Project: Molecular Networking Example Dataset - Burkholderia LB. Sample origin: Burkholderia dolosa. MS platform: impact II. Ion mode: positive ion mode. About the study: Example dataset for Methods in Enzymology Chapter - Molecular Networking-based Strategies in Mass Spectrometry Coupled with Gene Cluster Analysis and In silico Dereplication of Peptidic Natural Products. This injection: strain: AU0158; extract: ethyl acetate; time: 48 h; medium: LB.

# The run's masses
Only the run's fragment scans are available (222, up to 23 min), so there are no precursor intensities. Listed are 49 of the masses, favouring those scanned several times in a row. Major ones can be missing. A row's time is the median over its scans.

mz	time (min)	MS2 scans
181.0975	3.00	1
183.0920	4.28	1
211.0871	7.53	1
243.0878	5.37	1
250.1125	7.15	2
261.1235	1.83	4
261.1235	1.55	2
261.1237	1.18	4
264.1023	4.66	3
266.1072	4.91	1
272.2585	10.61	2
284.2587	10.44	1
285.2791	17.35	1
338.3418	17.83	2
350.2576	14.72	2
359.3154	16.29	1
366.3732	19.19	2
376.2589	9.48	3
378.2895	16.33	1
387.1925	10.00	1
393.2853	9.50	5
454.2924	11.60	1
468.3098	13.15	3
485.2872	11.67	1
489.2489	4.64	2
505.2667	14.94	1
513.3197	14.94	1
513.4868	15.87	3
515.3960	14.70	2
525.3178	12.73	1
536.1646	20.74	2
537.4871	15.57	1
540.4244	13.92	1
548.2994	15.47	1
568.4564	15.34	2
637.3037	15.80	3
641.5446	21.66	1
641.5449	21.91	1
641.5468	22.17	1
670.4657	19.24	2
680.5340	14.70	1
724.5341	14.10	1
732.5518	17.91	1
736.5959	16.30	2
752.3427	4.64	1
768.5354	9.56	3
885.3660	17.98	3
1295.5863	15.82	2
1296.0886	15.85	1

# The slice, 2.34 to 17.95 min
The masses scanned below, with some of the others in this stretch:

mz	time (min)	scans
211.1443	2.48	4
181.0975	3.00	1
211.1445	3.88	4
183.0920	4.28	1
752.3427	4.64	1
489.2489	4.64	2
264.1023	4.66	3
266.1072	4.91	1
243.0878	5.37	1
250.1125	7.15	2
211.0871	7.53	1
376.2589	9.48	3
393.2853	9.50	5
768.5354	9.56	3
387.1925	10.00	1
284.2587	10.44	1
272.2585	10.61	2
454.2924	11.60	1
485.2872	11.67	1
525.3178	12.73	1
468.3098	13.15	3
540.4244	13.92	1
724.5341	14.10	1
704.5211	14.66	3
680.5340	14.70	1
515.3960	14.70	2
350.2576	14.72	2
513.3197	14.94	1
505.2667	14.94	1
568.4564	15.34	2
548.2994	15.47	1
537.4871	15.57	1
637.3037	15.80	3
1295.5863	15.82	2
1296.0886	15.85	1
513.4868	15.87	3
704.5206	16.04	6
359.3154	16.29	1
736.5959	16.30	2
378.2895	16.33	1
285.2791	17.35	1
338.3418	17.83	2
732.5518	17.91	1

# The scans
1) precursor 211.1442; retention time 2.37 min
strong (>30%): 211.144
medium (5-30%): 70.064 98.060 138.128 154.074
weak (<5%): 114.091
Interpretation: Tentatively Cyclo(proline-leucine), CC(C)CC1NC(=O)C2CCCN2C1=O or a related isomer (C11H18N2O2, [M+H]+). Estimated probability 0.58. Likely class: Carboxylic acids and derivatives.
Peaks: 211.144 = precursor | 138.128 = C9H16N+ | 114.091 = C6H12NO+ | 98.060 = C5H8NO+ | 70.064 = C4H8N+

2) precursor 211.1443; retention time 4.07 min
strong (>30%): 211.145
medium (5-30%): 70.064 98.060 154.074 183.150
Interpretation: Tentatively Cyclo(proline-leucine), CC(C)CC1NC(=O)C2CCCN2C1=O or a related isomer (C11H18N2O2, [M+H]+). Estimated probability 0.68. Likely class: Carboxylic acids and derivatives.
Peaks: 211.145 = precursor | 183.150 = C10H19N2O+ | 98.060 = C5H8NO+ | 70.064 = C4H8N+

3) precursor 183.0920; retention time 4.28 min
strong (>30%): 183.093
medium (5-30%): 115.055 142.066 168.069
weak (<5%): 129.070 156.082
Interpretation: Harman, Cc1nccc2c1[nH]c1ccccc12; C12H10N2, [M+H]+. No standard was run. Estimated probability 0.92.
Peaks: 183.093 = precursor | 142.066 = C10H8N+ | 129.070 = C10H9+ | 115.055 = C9H7+
Ranked candidates for C12H10N2 [M+H]+: Harman, Cc1nccc2c1[nH]c1ccccc12, p=0.92 | not listed, p=0.08

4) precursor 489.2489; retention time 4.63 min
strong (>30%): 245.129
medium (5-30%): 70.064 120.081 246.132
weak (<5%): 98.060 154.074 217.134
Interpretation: Ion formula C28H33N4O4+; adduct and structure open. Estimated probability 1.00. Likely class: Carboxylic acids and derivatives.
Peaks: 245.129 = C14H17N2O2+ | 120.081 = C8H10N+ | 70.064 = C4H8N+

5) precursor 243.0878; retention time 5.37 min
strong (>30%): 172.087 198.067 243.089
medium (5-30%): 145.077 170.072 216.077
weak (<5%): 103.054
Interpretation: [M+H]+ of lumichrome (C12H10N4O2); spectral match. Cc1cc2nc3[nH]c(=O)[nH]c(=O)c3nc2cc1C A positional isomer or stereoisomer could give the same spectrum. Belongs to Organoheterocyclic compounds / Pteridines and derivatives.
Peaks: 243.089 = precursor | 216.077 = C11H10N3O2+ | 198.067 = C11H8N3O+ | 172.087 = C10H10N3+ | 170.072 = C10H8N3+ | 145.077 = C9H9N2+ | 103.054 = C8H7+

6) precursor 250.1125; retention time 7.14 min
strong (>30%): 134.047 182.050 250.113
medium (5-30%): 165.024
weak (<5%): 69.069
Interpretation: C11H16N5S+; most likely C11H15N5S as [M+H]+. No structure assigned. Estimated probability 0.97.
Peaks: 250.113 = precursor | 182.050 = C6H8N5S+ | 165.024 = C6H5N4S+ | 134.047 = C5H4N5+
Ranked candidates for C11H15N5S [M+H]+: N-(3-methylbut-2-enyl)-2-methylsulfanyl-7H-purin-6-amine, CSc1nc(NCC=C(C)C)c2[nH]cnc2n1, p=0.34 | not listed, p=0.66

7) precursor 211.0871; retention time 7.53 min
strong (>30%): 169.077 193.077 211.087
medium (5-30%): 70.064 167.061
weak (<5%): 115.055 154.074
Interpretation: 1-acetyl beta carboline, CC(=O)c1nccc2c1[nH]c1ccccc12; C13H10N2O, [M+H]+. No standard was run. Estimated probability 0.92. Likely class: Harmala alkaloids.
Peaks: 211.087 = precursor | 193.077 = C13H9N2+ | 169.077 = C11H9N2+ | 167.061 = C11H7N2+ | 115.055 = C9H7+
Ranked candidates for C13H10N2O [M+H]+: 1-acetyl beta carboline, CC(=O)c1nccc2c1[nH]c1ccccc12, p=0.92 | not listed, p=0.08

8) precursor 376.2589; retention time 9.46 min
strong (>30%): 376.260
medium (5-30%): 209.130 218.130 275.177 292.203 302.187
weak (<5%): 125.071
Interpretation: Tentatively CC(C)(C)C(=O)Nc1cc(NC(=O)C(C)(C)C)cc(NC(=O)C(C)(C)C)c1 (C21H33N3O3, [M+H]+). Estimated probability 0.68. Likely class: Benzene and substituted derivatives.
Peaks: 376.260 = precursor | 302.187 = C17H24N3O2+ | 275.177 = C16H23N2O2+ | 209.130 = C11H17N2O2+ | 125.071 = C6H9N2O+
Ranked candidates for C21H33N3O3 [M+H]+: CC(C)(C)C(=O)Nc1cc(NC(=O)C(C)(C)C)cc(NC(=O)C(C)(C)C)c1, p=0.68 | not listed, p=0.32

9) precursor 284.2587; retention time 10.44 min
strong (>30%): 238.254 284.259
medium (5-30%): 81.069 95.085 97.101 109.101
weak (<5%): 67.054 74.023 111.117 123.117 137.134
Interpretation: C17H34NO2+; most likely C17H33NO2 as [M+H]+. No structure assigned. Estimated probability 0.94.
Peaks: 284.259 = precursor | 238.254 = C16H32N+ | 123.117 = C9H15+ | 109.101 = C8H13+ | 97.101 = C7H13+ | 95.085 = C7H11+ | 81.069 = C6H9+
Ranked candidates for C17H33NO2 [M+H]+: CCCCCCCCCCCC1CCCC(C(=O)O)N1 (in silico), p=0.09 | CCCCCCC=CCCCCCCCC(N)C(=O)O (in silico), p=0.08 | 5-dodecylpyrrolidine-2-carboxylic acid, CCCCCCCCCCCCC1CCC(C(=O)O)N1, p=0.08 | not listed, p=0.75

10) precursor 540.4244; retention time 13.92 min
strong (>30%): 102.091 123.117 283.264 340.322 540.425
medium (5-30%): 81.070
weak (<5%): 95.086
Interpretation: C31H58NO6+; most likely C31H57NO6 as [M+H]+. No structure assigned. Estimated probability 0.96. Likely class: Fatty Acyls.
Peaks: 540.425 = precursor | 340.322 = C21H42NO2+ | 283.264 = C18H35O2+ | 123.117 = C9H15+ | 102.091 = C5H12NO+ | 95.086 = C7H11+ | 81.070 = C6H9+
Ranked candidates for C31H57NO6 [M+H]+: CCCCCCCCCCCCCCCC(=O)OCCN1C(C)(C)CC(OC(=O)CCC(=O)O)CC1(C)C (in silico), p=0.23 | not listed, p=0.77

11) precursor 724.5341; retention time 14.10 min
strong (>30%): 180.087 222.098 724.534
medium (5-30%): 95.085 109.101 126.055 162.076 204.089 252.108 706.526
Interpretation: C41H74NO9+; most likely C41H73NO9 as [M+H]+. No structure assigned. Estimated probability 0.96. Likely class: Prenol lipids.
Peaks: 724.534 = precursor | 706.526 = C41H72NO8+ | 252.108 = C9H18NO7+ | 222.098 = C8H16NO6+ | 180.087 = C6H14NO5+ | 162.076 = C6H12NO4+ | 126.055 = C6H8NO2+ | 109.101 = C8H13+ | 95.085 = C7H11+
Ranked candidates for C41H73NO9 [M+H]+: Bacteriohopanepentol ether, CC(CC(O)C(O)C(O)C(O)COC1C(N)C(O)C(O)C1(O)CO)C1CCC2(C)C1CCC1(C)C2CCC2C3(C)CCCC(C)(C)C3CCC21C, p=0.24 | not listed, p=0.76

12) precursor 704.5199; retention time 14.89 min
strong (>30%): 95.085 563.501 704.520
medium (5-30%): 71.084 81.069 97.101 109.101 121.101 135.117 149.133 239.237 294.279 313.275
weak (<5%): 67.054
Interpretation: phosphatidylethanolamine; PE 33:1; C38H74NO8P; [M+H]+. Sum composition; the individual chains are not resolved.
Peaks: 704.520 = precursor | 563.501 = C36H67O4+ | 313.275 = C19H37O3+ | 294.279 = C19H36NO+ | 239.237 = C16H31O+ | 149.133 = C11H17+ | 135.117 = C10H15+ | 121.101 = C9H13+ | 109.101 = C8H13+ | 97.101 = C7H13+ | 95.085 = C7H11+ | 81.069 = C6H9+ | 71.084 = C5H11+ | 67.054 = C5H7+

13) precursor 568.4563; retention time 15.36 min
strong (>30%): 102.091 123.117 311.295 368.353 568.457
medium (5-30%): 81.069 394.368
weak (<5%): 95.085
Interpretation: C33H62NO6+; most likely C33H61NO6 as [M+H]+. No structure assigned. Estimated probability 0.97. Likely class: Fatty Acyls.
Peaks: 568.457 = precursor | 394.368 = C25H48NO2+ | 368.353 = C23H46NO2+ | 311.295 = C20H39O2+ | 123.117 = C9H15+ | 102.091 = C5H12NO+ | 95.085 = C7H11+ | 81.069 = C6H9+
Ranked candidates for C33H61NO6 [M+H]+: CCCCCCCCCCCCCCCCCC(=O)OCCN1C(C)(C)CC(OC(=O)CCC(=O)O)CC1(C)C (in silico), p=0.22 | not listed, p=0.78

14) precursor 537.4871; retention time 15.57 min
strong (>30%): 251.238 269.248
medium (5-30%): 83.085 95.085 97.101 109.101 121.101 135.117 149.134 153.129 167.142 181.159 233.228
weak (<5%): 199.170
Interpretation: Ion formula C34H65O4+; adduct and structure open. Estimated probability 1.00.
Peaks: 269.248 = C17H33O2+ | 251.238 = C17H31O+ | 233.228 = C17H29+ | 199.170 = C12H23O2+ | 181.159 = C12H21O+ | 167.142 = C11H19O+ | 153.129 = C10H17O+ | 149.134 = C11H17+ | 135.117 = C10H15+ | 121.101 = C9H13+ | 109.101 = C8H13+ | 97.101 = C7H13+ | 95.085 = C7H11+ | 83.085 = C6H11+

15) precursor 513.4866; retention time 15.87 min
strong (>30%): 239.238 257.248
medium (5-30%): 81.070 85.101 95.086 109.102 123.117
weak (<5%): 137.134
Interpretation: Ion formula C32H65O4+; adduct and structure open. Estimated probability 1.00. Likely class: Fatty Acyls.
Peaks: 257.248 = C16H33O2+ | 239.238 = C16H31O+ | 123.117 = C9H15+ | 109.102 = C8H13+ | 95.086 = C7H11+ | 85.101 = C6H13+ | 81.070 = C6H9+

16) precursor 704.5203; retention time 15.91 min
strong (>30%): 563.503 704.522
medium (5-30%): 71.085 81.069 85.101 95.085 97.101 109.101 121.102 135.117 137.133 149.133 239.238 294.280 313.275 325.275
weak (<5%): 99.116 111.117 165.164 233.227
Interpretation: Fragments are those of a phosphatidylethanolamine. Mass fits PE 33:1, C38H74NO8P, as [M+H]+.
Peaks: 704.522 = precursor | 563.503 = C36H67O4+ | 325.275 = C20H37O3+ | 313.275 = C19H37O3+ | 294.280 = C19H36NO+ | 239.238 = C16H31O+ | 233.227 = C17H29+ | 149.133 = C11H17+ | 137.133 = C10H17+ | 135.117 = C10H15+ | 121.102 = C9H13+ | 111.117 = C8H15+ | 109.101 = C8H13+ | 97.101 = C7H13+ | 95.085 = C7H11+ | 85.101 = C6H13+ | 81.069 = C6H9+ | 71.085 = C5H11+

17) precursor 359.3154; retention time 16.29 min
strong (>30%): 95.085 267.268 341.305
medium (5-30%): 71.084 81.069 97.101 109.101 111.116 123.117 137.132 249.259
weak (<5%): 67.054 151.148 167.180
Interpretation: C21H42O4, [M+H]+: MG 18:0 or an isomer (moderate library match). Class: monoacylglycerol.
Peaks: 341.305 = C21H41O3+ | 267.268 = C18H35O+ | 249.259 = C18H33+ | 151.148 = C11H19+ | 137.132 = C10H17+ | 123.117 = C9H15+ | 111.116 = C8H15+ | 109.101 = C8H13+ | 97.101 = C7H13+ | 95.085 = C7H11+ | 81.069 = C6H9+ | 71.084 = C5H11+ | 67.054 = C5H7+

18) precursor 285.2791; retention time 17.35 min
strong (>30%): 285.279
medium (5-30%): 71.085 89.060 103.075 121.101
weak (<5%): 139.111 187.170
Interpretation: C18H37O2+; most likely C18H36O2 as [M+H]+. No structure assigned. Estimated probability 0.95. Likely class: Fatty Acyls.
Peaks: 285.279 = precursor | 187.170 = C11H23O2+ | 139.111 = C9H15O+ | 121.101 = C9H13+ | 103.075 = C5H11O2+ | 71.085 = C5H11+

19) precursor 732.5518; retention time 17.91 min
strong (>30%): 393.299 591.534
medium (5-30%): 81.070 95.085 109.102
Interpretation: Fragments are those of a phosphatidylethanolamine. Mass fits PE 35:1, C40H78NO8P, as [M+H]+. Sum composition; the individual chains are not resolved.
Peaks: 591.534 = C38H71O4+ | 393.299 = C24H41O4+ | 109.102 = C8H13+ | 95.085 = C7H11+ | 81.070 = C6H9+

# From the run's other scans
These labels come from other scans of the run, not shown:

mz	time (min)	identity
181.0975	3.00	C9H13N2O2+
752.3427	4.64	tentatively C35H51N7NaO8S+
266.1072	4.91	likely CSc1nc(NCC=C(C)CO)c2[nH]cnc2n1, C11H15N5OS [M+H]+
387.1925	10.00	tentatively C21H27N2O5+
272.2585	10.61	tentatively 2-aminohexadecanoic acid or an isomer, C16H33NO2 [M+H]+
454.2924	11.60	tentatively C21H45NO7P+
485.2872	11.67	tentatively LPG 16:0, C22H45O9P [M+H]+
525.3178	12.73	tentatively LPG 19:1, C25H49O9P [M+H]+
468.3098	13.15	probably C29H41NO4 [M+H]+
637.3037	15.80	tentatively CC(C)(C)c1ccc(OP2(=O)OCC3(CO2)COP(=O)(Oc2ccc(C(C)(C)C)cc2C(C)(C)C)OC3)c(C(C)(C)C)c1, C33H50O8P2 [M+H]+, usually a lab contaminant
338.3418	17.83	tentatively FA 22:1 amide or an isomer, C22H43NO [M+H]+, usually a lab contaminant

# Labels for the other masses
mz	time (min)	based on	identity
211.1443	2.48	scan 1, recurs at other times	tentatively Cyclo(proline-leucine) or an isomer, C11H18N2O2 [M+H]+ (perhaps background, or a peak's tail)
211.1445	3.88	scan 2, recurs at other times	tentatively Cyclo(proline-leucine) or an isomer, C11H18N2O2 [M+H]+ (perhaps background, or a peak's tail)
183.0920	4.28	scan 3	Harman, C12H10N2 [M+H]+
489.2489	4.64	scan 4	C28H33N4O4+
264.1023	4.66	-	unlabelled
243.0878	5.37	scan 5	putatively lumichrome, C12H10N4O2 [M+H]+
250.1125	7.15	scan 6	probably C11H15N5S [M+H]+
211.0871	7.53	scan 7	1-acetyl beta carboline, C13H10N2O [M+H]+
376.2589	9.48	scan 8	tentatively CC(C)(C)C(=O)Nc1cc(NC(=O)C(C)(C)C)cc(NC(=O)C(C)(C)C)c1, C21H33N3O3 [M+H]+, usually a lab contaminant
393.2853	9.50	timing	probably [M+NH4]+ of the molecule that gives 376.2589 (C21H33N3O3), usually a lab contaminant
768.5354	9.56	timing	probably [2M+NH4]+ of the molecule that gives 376.2589 (C21H33N3O3), usually a lab contaminant
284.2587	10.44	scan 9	probably C17H33NO2 [M+H]+
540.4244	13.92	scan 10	probably C31H57NO6 [M+H]+
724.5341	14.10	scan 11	probably C41H73NO9 [M+H]+
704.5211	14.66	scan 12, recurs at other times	PE 33:1, C38H74NO8P [M+H]+ (perhaps background, or a peak's tail)
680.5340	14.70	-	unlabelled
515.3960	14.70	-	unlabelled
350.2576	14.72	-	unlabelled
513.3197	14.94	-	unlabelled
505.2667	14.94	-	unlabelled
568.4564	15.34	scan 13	probably C33H61NO6 [M+H]+
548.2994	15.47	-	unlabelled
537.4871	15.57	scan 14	C34H65O4+
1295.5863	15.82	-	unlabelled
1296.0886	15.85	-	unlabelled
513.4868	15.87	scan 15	C32H65O4+
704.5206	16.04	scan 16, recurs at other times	PE 33:1, C38H74NO8P [M+H]+ (perhaps background, or a peak's tail)
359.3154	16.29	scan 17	tentatively MG 18:0 or an isomer, C21H42O4 [M+H]+
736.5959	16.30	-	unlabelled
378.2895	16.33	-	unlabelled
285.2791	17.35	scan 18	probably C18H36O2 [M+H]+
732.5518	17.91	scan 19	PE 35:1, C40H78NO8P [M+H]+

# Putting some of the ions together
- At 9.48 min, 3 masses probably come from one molecule, tentatively CC(C)(C)C(=O)Nc1cc(NC(=O)C(C)(C)C)cc(NC(=O)C(C)(C)C)c1 (C21H33N3O3), usually a lab contaminant: 376.2589 [M+H]+, 393.2853 [M+NH4]+ and 768.5354 [2M+NH4]+.